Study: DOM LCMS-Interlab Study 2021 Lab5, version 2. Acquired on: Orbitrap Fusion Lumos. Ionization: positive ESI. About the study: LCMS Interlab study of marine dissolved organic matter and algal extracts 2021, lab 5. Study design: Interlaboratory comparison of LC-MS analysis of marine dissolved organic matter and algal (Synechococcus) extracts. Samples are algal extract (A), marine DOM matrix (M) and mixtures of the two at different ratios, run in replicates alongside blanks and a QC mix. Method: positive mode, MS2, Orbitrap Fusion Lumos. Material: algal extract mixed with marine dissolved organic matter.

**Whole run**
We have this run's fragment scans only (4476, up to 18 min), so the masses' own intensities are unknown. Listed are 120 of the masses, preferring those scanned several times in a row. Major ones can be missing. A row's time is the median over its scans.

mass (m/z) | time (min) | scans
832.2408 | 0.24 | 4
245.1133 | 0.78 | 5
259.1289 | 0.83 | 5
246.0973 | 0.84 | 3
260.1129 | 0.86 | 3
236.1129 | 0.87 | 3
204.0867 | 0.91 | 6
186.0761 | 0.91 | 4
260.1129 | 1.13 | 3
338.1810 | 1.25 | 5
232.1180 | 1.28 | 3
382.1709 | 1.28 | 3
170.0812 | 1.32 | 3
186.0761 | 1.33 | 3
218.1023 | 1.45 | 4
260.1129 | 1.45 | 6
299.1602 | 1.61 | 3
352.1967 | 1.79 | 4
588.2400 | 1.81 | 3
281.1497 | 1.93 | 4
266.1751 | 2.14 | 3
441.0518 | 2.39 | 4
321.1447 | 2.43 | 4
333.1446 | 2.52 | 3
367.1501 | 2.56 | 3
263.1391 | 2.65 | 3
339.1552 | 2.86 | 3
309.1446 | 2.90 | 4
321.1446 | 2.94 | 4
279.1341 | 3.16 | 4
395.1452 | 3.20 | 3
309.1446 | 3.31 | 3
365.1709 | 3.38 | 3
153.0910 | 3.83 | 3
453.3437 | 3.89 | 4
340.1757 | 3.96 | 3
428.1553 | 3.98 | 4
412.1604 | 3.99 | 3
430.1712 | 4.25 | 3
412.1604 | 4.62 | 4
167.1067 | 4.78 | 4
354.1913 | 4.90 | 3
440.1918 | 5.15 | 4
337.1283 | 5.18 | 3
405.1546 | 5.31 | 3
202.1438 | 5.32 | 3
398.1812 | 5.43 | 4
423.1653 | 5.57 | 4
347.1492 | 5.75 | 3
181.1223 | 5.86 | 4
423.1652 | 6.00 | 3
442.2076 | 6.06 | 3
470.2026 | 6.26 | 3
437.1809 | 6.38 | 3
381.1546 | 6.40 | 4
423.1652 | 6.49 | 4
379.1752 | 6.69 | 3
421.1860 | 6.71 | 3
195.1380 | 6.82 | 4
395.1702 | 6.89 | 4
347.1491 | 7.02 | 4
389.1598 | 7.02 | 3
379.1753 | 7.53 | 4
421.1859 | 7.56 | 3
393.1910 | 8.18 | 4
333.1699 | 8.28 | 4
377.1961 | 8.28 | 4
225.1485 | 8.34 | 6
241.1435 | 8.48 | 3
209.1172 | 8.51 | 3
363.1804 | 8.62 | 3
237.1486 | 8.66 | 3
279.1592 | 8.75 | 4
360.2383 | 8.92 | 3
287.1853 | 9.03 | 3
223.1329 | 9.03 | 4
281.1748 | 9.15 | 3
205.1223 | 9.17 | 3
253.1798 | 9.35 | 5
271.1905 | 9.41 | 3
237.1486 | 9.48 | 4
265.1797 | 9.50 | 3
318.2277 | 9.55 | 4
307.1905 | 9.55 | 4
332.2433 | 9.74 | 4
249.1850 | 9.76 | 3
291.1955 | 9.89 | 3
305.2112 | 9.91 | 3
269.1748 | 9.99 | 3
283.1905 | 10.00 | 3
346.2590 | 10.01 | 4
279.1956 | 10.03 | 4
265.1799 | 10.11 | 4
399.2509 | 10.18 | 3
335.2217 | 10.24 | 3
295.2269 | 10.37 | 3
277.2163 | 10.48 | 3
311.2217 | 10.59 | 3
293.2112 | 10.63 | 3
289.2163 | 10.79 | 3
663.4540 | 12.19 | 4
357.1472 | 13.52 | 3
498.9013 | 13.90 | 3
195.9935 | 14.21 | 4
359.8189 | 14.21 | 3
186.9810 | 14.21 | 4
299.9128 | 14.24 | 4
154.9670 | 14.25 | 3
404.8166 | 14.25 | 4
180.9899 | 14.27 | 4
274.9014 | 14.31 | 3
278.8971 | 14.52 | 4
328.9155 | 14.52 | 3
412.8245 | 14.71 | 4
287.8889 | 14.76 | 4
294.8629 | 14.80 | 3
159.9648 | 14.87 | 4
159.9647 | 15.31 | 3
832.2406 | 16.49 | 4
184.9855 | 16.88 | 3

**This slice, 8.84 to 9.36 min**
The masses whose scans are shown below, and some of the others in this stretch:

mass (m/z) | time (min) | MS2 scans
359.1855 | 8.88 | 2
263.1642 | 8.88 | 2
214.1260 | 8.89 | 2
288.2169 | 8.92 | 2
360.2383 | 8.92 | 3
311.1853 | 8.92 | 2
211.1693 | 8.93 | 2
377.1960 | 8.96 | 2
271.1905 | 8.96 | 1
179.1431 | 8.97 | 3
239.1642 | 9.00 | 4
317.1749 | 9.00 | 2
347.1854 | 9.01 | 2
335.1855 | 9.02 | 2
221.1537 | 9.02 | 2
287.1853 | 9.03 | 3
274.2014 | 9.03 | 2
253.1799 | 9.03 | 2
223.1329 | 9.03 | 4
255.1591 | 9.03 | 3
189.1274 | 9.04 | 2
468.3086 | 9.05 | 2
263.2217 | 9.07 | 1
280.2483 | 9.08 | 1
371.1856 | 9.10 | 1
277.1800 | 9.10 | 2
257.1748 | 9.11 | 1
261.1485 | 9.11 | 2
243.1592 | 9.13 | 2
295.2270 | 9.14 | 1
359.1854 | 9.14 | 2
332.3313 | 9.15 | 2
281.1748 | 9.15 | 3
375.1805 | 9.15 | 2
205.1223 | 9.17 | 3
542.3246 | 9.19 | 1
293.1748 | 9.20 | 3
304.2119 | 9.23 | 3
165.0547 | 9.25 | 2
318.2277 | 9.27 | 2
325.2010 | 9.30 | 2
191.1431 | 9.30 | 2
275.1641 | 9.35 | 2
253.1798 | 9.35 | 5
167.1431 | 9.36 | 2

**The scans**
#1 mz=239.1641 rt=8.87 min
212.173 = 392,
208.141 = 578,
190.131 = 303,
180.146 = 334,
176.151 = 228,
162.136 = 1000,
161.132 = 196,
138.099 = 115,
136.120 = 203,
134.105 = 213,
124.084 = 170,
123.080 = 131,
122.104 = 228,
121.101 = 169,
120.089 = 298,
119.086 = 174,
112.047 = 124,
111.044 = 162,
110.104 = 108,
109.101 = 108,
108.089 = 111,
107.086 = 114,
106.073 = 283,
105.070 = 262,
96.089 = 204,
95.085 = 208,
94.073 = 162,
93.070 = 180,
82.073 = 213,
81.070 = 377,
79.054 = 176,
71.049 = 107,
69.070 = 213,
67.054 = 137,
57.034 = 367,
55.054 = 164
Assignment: Ion formula probably C14H23O3+. Much of the strong signal is not assigned to this ion.

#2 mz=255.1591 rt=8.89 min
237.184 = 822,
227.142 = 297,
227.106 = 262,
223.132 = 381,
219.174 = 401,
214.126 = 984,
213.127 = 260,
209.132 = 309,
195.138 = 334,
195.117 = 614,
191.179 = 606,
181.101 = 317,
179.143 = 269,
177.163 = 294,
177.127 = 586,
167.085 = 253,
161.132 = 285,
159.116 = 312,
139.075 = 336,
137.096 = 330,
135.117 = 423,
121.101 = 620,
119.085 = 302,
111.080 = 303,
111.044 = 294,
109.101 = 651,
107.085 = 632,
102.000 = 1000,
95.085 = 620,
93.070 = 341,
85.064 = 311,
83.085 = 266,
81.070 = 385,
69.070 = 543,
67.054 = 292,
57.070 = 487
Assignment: Ion formula C14H23O4+; adduct and structure open. This scan alone may not settle the call.
Assigned peaks:
- 57.070 C4H9+
- 67.054 C5H7+
- 69.070 C5H9+
- 81.070 C6H9+
- 83.085 C6H11+
- 85.064 C5H9O+
- 93.070 C7H9+
- 95.085 C7H11+
- 107.085 C8H11+
- 109.101 C8H13+
- 111.044 C6H7O2+
- 111.080 C7H11O+
- 119.085 C9H11+
- 121.101 C9H13+
- 135.117 C10H15+
- 137.096 C9H13O+
- 139.075 C8H11O2+
- 159.116 C12H15+
- 161.132 C12H17+ (loss of C2H6O4)
- 167.085 C13H11+
- 177.127 C12H17O+ (loss of C2H6O3)
- 177.163 C13H21+ (loss of CH2O4)
- 179.143 C12H19O+ (loss of C2H4O3)
- 195.138 C12H19O2+ (loss of C2H4O2)
- 223.132 C13H19O3+ (loss of CH4O)

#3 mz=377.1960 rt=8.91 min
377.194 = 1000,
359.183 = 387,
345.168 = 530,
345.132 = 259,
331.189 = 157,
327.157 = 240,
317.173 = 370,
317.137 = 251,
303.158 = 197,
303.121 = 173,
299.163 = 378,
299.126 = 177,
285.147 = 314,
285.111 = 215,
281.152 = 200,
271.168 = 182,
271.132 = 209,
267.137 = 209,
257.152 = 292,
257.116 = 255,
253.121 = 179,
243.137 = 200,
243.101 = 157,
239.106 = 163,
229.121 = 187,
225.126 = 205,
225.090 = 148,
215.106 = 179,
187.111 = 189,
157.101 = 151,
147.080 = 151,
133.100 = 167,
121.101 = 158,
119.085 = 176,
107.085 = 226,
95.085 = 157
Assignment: Ion C21H29O6+, likely [M+H]+ of C21H28O6; structure open.
Assigned peaks:
- 95.085 C7H11+
- 107.085 C8H11+
- 119.085 C9H11+
- 121.101 C9H13+
- 133.100 C10H13+
- 147.080 C10H11O+
- 157.101 C12H13+
- 187.111 C13H15O+
- 215.106 C14H15O2+
- 225.126 C16H17O+
- 229.121 C15H17O2+
- 243.101 C15H15O3+
- 243.137 C16H19O2+
- 257.116 C16H17O3+
- 257.152 C17H21O2+
- 267.137 C18H19O2+
- 271.132 C17H19O3+
- 271.168 C18H23O2+
- 281.152 C19H21O2+
- 285.147 C18H21O3+ (loss of C3H8O3)
- 303.158 C18H23O4+ (loss of C3H6O2)
- 331.189 C20H27O4+ (loss of CH2O2)
- 377.194 C21H29O6+ (precursor)

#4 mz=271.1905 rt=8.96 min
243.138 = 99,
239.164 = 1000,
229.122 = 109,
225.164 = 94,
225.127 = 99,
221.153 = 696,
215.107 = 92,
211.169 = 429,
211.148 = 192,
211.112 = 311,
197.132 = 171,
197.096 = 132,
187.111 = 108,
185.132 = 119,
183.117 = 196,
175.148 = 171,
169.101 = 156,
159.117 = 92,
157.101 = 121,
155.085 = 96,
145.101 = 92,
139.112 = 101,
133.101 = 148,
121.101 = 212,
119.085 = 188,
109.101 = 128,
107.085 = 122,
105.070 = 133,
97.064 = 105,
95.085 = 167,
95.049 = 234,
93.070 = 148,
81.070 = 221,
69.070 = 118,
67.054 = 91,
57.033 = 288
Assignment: Ion C15H27O4+, likely [M+H]+ of C15H26O4; structure open.
Assigned peaks:
- 57.033 C3H5O+
- 67.054 C5H7+
- 69.070 C5H9+
- 81.070 C6H9+
- 93.070 C7H9+
- 95.049 C6H7O+
- 95.085 C7H11+
- 97.064 C6H9O+
- 105.070 C8H9+
- 107.085 C8H11+
- 109.101 C8H13+
- 119.085 C9H11+
- 121.101 C9H13+
- 133.101 C10H13+
- 139.112 C9H15O+
- 145.101 C11H13+
- 155.085 C12H11+
- 157.101 C12H13+
- 159.117 C12H15+
- 169.101 C13H13+
- 175.148 C13H19+
- 183.117 C14H15+
- 185.132 C14H17+
- 187.111 C13H15O+
- 211.169 C13H23O2+ (loss of C2H4O2)
- 221.153 C14H21O2+
- 239.164 C14H23O3+ (loss of CH4O)

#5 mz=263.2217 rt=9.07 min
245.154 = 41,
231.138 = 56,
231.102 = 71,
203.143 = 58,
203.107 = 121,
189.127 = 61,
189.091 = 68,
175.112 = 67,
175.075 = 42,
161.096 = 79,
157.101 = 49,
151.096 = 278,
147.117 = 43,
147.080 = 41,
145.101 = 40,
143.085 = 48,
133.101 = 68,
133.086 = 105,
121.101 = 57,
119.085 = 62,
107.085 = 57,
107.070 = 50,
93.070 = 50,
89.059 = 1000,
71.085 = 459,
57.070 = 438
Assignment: [M+H]+ of C14H30O4; a weak lead is 2-[2-(2-octoxyethoxy)ethoxy]ethanol, CCCCCCCCOCCOCCOCCO or something close to it. Likely class: Organooxygen compounds.
Assigned peaks:
- 57.070 C4H9+
- 71.085 C5H11+
- 93.070 C7H9+
- 107.070 C4H11O3+
- 107.085 C8H11+
- 119.085 C9H11+
- 121.101 C9H13+
- 133.101 C10H13+
- 147.117 C11H15+
- 151.096 C6H15O4+
Structure candidates for C14H30O4 [M+H]+, most likely first:
- 2-[2-(2-octoxyethoxy)ethoxy]ethanol, CCCCCCCCOCCOCCOCCO, p=0.37
- other, p=0.63

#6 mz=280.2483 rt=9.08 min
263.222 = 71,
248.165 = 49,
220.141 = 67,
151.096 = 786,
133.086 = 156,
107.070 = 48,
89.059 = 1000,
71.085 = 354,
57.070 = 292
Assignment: Elutes with scan 5, and together they fit one molecule, C14H30O4, as [M+H]+ there and [M+NH4]+ here. [M+NH4]+ of C14H30O4; best candidate, uncertain: 2-[2-(2-octoxyethoxy)ethoxy]ethanol, CCCCCCCCOCCOCCOCCO. Likely class: Organooxygen compounds.
Assigned peaks:
- 57.070 C4H9+
- 71.085 C5H11+
- 107.070 C4H11O3+
- 151.096 C6H15O4+
- 263.222 C14H31O4+ (loss of NH3)
Structure candidates for C14H30O4 [M+NH4]+, most likely first:
- 2-[2-(2-octoxyethoxy)ethoxy]ethanol, CCCCCCCCOCCOCCOCCO, p=0.58
- 2-[2-[2-(2-ethylhexoxy)ethoxy]ethoxy]ethanol, CCCCC(CC)COCCOCCOCCO, p=0.03
- other, p=0.39

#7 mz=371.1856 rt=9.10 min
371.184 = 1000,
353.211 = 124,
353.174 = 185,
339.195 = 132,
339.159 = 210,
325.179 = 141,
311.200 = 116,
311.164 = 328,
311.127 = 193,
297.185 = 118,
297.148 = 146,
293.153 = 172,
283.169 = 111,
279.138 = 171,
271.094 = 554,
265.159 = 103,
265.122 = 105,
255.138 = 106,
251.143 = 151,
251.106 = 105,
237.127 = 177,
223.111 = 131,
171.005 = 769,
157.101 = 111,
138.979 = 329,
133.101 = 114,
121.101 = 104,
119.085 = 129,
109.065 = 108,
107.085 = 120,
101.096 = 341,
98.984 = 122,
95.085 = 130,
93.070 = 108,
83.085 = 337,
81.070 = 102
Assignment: Ion formula probably C22H27O5+.
Assigned peaks:
- 81.070 C6H9+
- 83.085 C6H11+
- 93.070 C7H9+
- 95.085 C7H11+
- 101.096 C6H13O+
- 107.085 C8H11+
- 109.065 C7H9O+
- 119.085 C9H11+
- 121.101 C9H13+
- 133.101 C10H13+
- 157.101 C12H13+
- 223.111 C16H15O+
- 237.127 C17H17O+
- 251.106 C17H15O2+
- 251.143 C18H19O+
- 255.138 C17H19O2+
- 265.122 C18H17O2+
- 265.159 C19H21O+
- 279.138 C19H19O2+ (loss of C3H8O3)
- 283.169 C19H23O2+ (loss of C3H4O3)
- 293.153 C20H21O2+ (loss of C2H6O3)
- 297.148 C19H21O3+ (loss of C3H6O2)
- 297.185 C20H25O2+ (loss of C2H2O3)
- 311.127 C19H19O4+ (loss of C3H8O)
- 311.164 C20H23O3+ (loss of C2H4O2)
- 325.179 C21H25O3+ (loss of CH2O2)
- 339.159 C21H23O4+ (loss of CH4O)
- 353.174 C22H25O4+ (loss of H2O)
- 371.184 C22H27O5+ (precursor)

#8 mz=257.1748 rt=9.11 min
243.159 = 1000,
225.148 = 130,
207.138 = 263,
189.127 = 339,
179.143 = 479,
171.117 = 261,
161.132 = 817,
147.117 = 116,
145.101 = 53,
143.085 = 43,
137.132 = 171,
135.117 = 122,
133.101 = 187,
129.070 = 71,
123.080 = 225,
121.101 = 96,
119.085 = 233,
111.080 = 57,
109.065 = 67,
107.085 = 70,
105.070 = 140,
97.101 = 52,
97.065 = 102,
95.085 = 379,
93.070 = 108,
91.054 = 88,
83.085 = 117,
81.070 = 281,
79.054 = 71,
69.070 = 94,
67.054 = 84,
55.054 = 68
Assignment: A weak lead: FA 13:2;O2 methyl ester, C14H24O4, [M+H]+.
Assigned peaks:
- 55.054 C4H7+
- 67.054 C5H7+
- 69.070 C5H9+
- 79.054 C6H7+
- 81.070 C6H9+
- 83.085 C6H11+
- 91.054 C7H7+
- 93.070 C7H9+
- 95.085 C7H11+
- 97.065 C6H9O+
- 97.101 C7H13+
- 105.070 C8H9+
- 107.085 C8H11+
- 109.065 C7H9O+
- 111.080 C7H11O+
- 119.085 C9H11+
- 121.101 C9H13+
- 123.080 C8H11O+
- 129.070 C10H9+
- 133.101 C10H13+
- 135.117 C10H15+
- 137.132 C10H17+
- 143.085 C11H11+
- 145.101 C11H13+
- 147.117 C11H15+
- 161.132 C12H17+
- 171.117 C13H15+
- 179.143 C12H19O+ (loss of C2H6O3)
- 189.127 C13H17O+
- 207.138 C13H19O2+
- 225.148 C13H21O3+ (loss of CH4O)
- 243.159 C13H23O4+ (loss of CH2)

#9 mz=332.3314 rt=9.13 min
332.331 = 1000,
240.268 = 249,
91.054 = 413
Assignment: [M]+ of C23H42N; a weak lead is Benzyl-dimethyl-tetradecylammonium, CCCCCCCCCCCCCC[N+](C)(C)Cc1ccccc1 or something close to it. Likely class: Benzene and substituted derivatives.
Assigned peaks:
- 91.054 C7H7+
- 240.268 C16H34N+ (loss of C7H8)
- 332.331 C23H42N+ (precursor)
Structure candidates for C23H42N [M]+, most likely first:
- Benzyl-dimethyl-tetradecylammonium, CCCCCCCCCCCCCC[N+](C)(C)Cc1ccccc1, p=0.32
- other, p=0.68

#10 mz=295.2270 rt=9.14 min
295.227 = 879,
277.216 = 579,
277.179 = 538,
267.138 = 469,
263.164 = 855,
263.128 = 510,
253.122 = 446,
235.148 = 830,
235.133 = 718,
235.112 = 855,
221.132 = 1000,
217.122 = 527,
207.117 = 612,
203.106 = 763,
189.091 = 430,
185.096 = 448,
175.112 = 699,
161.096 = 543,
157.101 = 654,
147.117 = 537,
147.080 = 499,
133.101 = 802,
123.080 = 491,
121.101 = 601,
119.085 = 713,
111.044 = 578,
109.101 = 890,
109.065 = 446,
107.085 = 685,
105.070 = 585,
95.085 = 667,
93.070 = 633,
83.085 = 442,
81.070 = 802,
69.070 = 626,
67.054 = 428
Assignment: Ion formula C18H31O3+; adduct and structure open.
Assigned peaks:
- 67.054 C5H7+
- 69.070 C5H9+
- 81.070 C6H9+
- 83.085 C6H11+
- 93.070 C7H9+
- 95.085 C7H11+
- 105.070 C8H9+
- 107.085 C8H11+
- 109.065 C7H9O+
- 109.101 C8H13+
- 111.044 C6H7O2+
- 119.085 C9H11+
- 121.101 C9H13+
- 123.080 C8H11O+
- 133.101 C10H13+
- 147.080 C10H11O+
- 147.117 C11H15+
- 157.101 C12H13+
- 161.096 C11H13O+
- 277.216 C18H29O2+ (loss of H2O)
- 295.227 C18H31O3+ (precursor)

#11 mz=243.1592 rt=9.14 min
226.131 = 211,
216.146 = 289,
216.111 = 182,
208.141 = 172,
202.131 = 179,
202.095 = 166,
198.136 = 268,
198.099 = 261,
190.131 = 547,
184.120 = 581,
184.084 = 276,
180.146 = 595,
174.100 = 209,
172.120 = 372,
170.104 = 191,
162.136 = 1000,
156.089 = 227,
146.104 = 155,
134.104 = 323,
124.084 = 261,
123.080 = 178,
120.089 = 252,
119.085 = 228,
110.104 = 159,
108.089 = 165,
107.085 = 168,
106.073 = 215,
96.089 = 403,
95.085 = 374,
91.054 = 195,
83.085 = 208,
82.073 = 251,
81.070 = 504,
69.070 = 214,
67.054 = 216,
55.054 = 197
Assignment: Ion formula probably C13H23O4+. Much of the strong signal is not assigned to this ion.

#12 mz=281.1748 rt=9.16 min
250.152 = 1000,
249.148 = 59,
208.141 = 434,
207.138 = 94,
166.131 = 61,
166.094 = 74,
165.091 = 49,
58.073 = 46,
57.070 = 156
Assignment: Ion formula probably C16H25O4+. Much of the strong signal is not assigned to this ion.

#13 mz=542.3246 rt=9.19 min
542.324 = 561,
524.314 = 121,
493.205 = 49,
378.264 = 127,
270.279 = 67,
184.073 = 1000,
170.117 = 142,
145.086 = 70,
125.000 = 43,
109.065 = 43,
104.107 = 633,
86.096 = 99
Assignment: LPC 20:5, C28H48NO7P, [M+H]+; lysophosphatidylcholine by its class-specific fragments.
Assigned peaks:
- 86.096 C5H12N+
- 104.107 C5H14NO+
- 109.065 C7H9O+
- 125.000 C2H6O4P+
- 145.086 C7H13O3+
- 170.117 C9H16NO2+
- 184.073 C5H15NO4P+
- 270.279 C17H36NO+
- 378.264 C22H36NO4+
- 524.314 C28H47NO6P+ (loss of H2O)
- 542.324 C28H49NO7P+ (precursor)

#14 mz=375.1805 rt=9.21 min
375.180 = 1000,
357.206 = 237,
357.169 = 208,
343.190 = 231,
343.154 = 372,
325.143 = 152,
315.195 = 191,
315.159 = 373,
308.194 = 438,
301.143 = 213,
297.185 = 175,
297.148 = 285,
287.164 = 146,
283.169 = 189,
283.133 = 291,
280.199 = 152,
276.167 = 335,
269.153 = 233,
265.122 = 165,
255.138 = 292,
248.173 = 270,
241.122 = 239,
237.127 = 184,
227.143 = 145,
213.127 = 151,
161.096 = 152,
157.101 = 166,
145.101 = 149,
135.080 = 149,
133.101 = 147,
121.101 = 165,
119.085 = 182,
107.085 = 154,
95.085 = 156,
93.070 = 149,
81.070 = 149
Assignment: Ion formula C21H27O6+; adduct and structure open.
Assigned peaks:
- 81.070 C6H9+
- 93.070 C7H9+
- 95.085 C7H11+
- 107.085 C8H11+
- 119.085 C9H11+
- 121.101 C9H13+
- 133.101 C10H13+
- 135.080 C9H11O+
- 145.101 C11H13+
- 157.101 C12H13+
- 161.096 C11H13O+
- 213.127 C15H17O+
- 227.143 C16H19O+
- 237.127 C17H17O+
- 241.122 C16H17O2+
- 255.138 C17H19O2+
- 265.122 C18H17O2+
- 269.153 C18H21O2+
- 283.133 C18H19O3+ (loss of C3H8O3)
- 283.169 C19H23O2+ (loss of C2H4O4)
- 287.164 C18H23O3+ (loss of C3H4O3)
- 297.148 C19H21O3+ (loss of C2H6O3)
- 297.185 C20H25O2+ (loss of CH2O4)
- 301.143 C18H21O4+ (loss of C3H6O2)
- 315.159 C19H23O4+ (loss of C2H4O2)
- 325.143 C20H21O4+
- 343.154 C20H23O5+ (loss of CH4O)
- 357.169 C21H25O5+ (loss of H2O)
- 375.180 C21H27O6+ (precursor)

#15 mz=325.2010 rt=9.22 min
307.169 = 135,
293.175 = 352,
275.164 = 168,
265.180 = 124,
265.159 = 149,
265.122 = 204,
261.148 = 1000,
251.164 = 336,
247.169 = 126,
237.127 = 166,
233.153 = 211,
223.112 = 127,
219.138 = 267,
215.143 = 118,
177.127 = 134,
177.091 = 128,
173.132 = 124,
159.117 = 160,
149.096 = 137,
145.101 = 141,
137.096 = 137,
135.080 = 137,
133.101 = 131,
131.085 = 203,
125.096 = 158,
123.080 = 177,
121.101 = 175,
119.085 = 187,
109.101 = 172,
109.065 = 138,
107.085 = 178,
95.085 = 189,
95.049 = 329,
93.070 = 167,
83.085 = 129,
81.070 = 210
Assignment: Ion C18H29O5+, likely [M+H]+ of C18H28O5; structure open.
Assigned peaks:
- 81.070 C6H9+
- 83.085 C6H11+
- 93.070 C7H9+
- 95.049 C6H7O+
- 95.085 C7H11+
- 107.085 C8H11+
- 109.065 C7H9O+
- 109.101 C8H13+
- 119.085 C9H11+
- 121.101 C9H13+
- 123.080 C8H11O+
- 125.096 C8H13O+
- 131.085 C10H11+
- 133.101 C10H13+
- 135.080 C9H11O+
- 137.096 C9H13O+
- 145.101 C11H13+
- 149.096 C10H13O+
- 159.117 C12H15+
- 173.132 C13H17+
- 177.091 C11H13O2+
- 177.127 C12H17O+
- 215.143 C15H19O+
- 219.138 C14H19O2+
- 223.112 C16H15O+
- 233.153 C15H21O2+ (loss of C3H8O3)
- 237.127 C17H17O+
- 247.169 C16H23O2+ (loss of C2H6O3)
- 251.164 C15H23O3+ (loss of C3H6O2)
- 261.148 C16H21O3+
- 265.180 C16H25O3+ (loss of C2H4O2)
- 275.164 C17H23O3+
- 293.175 C17H25O4+ (loss of CH4O)

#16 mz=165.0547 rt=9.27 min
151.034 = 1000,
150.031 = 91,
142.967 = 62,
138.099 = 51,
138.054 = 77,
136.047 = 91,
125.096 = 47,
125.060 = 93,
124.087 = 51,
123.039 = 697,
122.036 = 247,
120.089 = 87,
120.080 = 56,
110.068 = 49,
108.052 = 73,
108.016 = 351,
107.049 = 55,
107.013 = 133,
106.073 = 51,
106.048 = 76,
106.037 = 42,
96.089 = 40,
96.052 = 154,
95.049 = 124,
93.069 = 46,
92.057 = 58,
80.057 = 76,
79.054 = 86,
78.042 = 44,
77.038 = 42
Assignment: Ion formula C9H9O3+; adduct and structure open. Much of the strong signal is not assigned to this ion.

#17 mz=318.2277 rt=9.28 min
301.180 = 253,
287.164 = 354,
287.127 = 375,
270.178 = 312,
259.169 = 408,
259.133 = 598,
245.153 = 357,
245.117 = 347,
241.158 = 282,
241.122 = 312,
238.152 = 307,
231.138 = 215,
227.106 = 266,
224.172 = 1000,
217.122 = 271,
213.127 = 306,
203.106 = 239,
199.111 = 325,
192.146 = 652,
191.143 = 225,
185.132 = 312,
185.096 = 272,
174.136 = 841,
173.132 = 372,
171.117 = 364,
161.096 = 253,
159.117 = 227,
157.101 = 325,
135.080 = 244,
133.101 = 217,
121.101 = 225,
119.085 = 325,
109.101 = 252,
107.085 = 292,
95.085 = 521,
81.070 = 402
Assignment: Ion formula C16H32NO5+; adduct and structure open. This scan alone may not settle the call. Much of the strong signal is not assigned to this ion.

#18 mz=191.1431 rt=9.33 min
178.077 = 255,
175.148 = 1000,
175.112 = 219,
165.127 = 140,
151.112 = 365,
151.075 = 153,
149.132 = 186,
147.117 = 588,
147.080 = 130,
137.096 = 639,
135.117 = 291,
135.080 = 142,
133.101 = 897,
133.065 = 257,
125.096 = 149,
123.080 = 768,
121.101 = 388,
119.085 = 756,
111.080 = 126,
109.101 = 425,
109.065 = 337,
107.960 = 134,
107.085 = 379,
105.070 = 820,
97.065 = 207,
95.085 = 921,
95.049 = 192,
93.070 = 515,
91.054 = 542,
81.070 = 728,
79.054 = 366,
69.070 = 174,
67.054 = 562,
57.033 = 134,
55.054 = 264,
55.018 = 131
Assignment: Ion formula C13H19O+; adduct and structure open.
Assigned peaks:
- 55.018 C3H3O+
- 55.054 C4H7+
- 57.033 C3H5O+
- 67.054 C5H7+
- 69.070 C5H9+
- 79.054 C6H7+
- 81.070 C6H9+
- 91.054 C7H7+
- 93.070 C7H9+ (loss of C6H10O)
- 95.049 C6H7O+ (loss of C7H12)
- 95.085 C7H11+ (loss of C6H8O)
- 97.065 C6H9O+ (loss of C7H10)
- 105.070 C8H9+ (loss of C5H10O)
- 107.085 C8H11+ (loss of C5H8O)
- 109.065 C7H9O+ (loss of C6H10)
- 109.101 C8H13+ (loss of C5H6O)
- 111.080 C7H11O+ (loss of C6H8)
- 119.085 C9H11+ (loss of C4H8O)
- 121.101 C9H13+ (loss of C4H6O)
- 123.080 C8H11O+ (loss of C5H8)
- 125.096 C8H13O+ (loss of C5H6)
- 133.065 C9H9O+ (loss of C4H10)
- 133.101 C10H13+ (loss of C3H6O)
- 135.080 C9H11O+ (loss of C4H8)
- 135.117 C10H15+ (loss of C3H4O)
- 137.096 C9H13O+ (loss of C4H6)
- 147.080 C10H11O+ (loss of C3H8)
- 147.117 C11H15+ (loss of C2H4O)
- 149.132 C11H17+ (loss of C2H2O)
- 151.112 C10H15O+ (loss of C3H4)
- 165.127 C11H17O+ (loss of C2H2)
- 175.112 C12H15O+ (loss of CH4)

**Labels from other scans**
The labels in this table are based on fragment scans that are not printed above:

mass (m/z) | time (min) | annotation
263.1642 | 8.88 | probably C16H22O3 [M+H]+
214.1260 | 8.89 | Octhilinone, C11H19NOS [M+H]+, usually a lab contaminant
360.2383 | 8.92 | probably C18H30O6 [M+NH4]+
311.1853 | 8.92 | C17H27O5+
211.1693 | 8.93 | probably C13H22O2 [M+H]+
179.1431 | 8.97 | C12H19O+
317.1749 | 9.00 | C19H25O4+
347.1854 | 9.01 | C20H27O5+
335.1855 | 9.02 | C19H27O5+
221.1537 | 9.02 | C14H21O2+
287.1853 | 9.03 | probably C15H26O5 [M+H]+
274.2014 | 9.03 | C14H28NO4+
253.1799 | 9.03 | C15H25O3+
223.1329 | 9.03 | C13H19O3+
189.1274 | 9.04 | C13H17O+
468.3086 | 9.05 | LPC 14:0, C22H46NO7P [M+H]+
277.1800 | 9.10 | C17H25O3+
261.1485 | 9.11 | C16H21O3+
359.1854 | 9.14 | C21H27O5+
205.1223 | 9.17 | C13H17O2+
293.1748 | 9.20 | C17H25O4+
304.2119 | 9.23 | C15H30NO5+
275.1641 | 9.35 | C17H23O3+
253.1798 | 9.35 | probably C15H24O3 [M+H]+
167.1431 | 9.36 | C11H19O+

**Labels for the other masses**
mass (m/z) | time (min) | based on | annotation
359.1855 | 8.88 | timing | probably [M+H-H2O]+ of the molecule that gives 377.1960 (C21H28O6)
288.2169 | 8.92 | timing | probably [M+NH4]+ of the molecule that gives 271.1905 (C15H26O4)
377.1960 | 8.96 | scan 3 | probably C21H28O6 [M+H]+
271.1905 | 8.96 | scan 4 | probably C15H26O4 [M+H]+
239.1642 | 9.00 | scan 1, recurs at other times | tentatively C14H23O3+ (the spectrum may be mixed) (perhaps background, or a peak's tail)
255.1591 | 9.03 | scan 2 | probably C14H23O4+
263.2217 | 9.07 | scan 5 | tentatively 2-[2-(2-octoxyethoxy)ethoxy]ethanol or an isomer, C14H30O4 [M+H]+, usually a lab contaminant
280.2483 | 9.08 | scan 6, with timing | probably [M+NH4]+ of the molecule that gives 263.2217 (tentatively 2-[2-(2-octoxyethoxy)ethoxy]ethanol or an isomer), usually a lab contaminant
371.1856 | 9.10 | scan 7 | tentatively C22H27O5+
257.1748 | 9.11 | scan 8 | tentatively FA 13:2;O2 methyl ester, C14H24O4 [M+H]+
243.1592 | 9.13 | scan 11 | tentatively C13H23O4+ (the spectrum may be mixed)
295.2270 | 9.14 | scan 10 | C18H31O3+
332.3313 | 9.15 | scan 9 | tentatively Benzyl-dimethyl-tetradecylammonium or an isomer, C23H42N [M]+, usually a lab contaminant
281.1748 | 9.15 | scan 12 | tentatively C16H25O4+ (the spectrum may be mixed)
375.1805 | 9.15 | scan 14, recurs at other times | C21H27O6+ (perhaps background, or a peak's tail)
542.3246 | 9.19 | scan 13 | LPC 20:5, C28H48NO7P [M+H]+
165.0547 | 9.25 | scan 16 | probably C9H9O3+ (the spectrum may be mixed)
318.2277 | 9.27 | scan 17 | probably C16H32NO5+ (the spectrum may be mixed)
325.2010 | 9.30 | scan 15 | probably C18H28O5 [M+H]+
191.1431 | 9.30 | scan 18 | C13H19O+

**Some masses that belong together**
- At 8.96 min, 2 masses probably come from one molecule, C21H28O6: 377.1960 [M+H]+ and 359.1855 [M+H-H2O]+.
- At 8.96 min, 2 masses probably come from one molecule, C15H26O4: 271.1905 [M+H]+ and 288.2169 [M+NH4]+.
- At 9.07 min, 2 masses probably come from one molecule, tentatively 2-[2-(2-octoxyethoxy)ethoxy]ethanol or an isomer (C14H30O4), usually a lab contaminant: 263.2217 [M+H]+ and 280.2483 [M+NH4]+.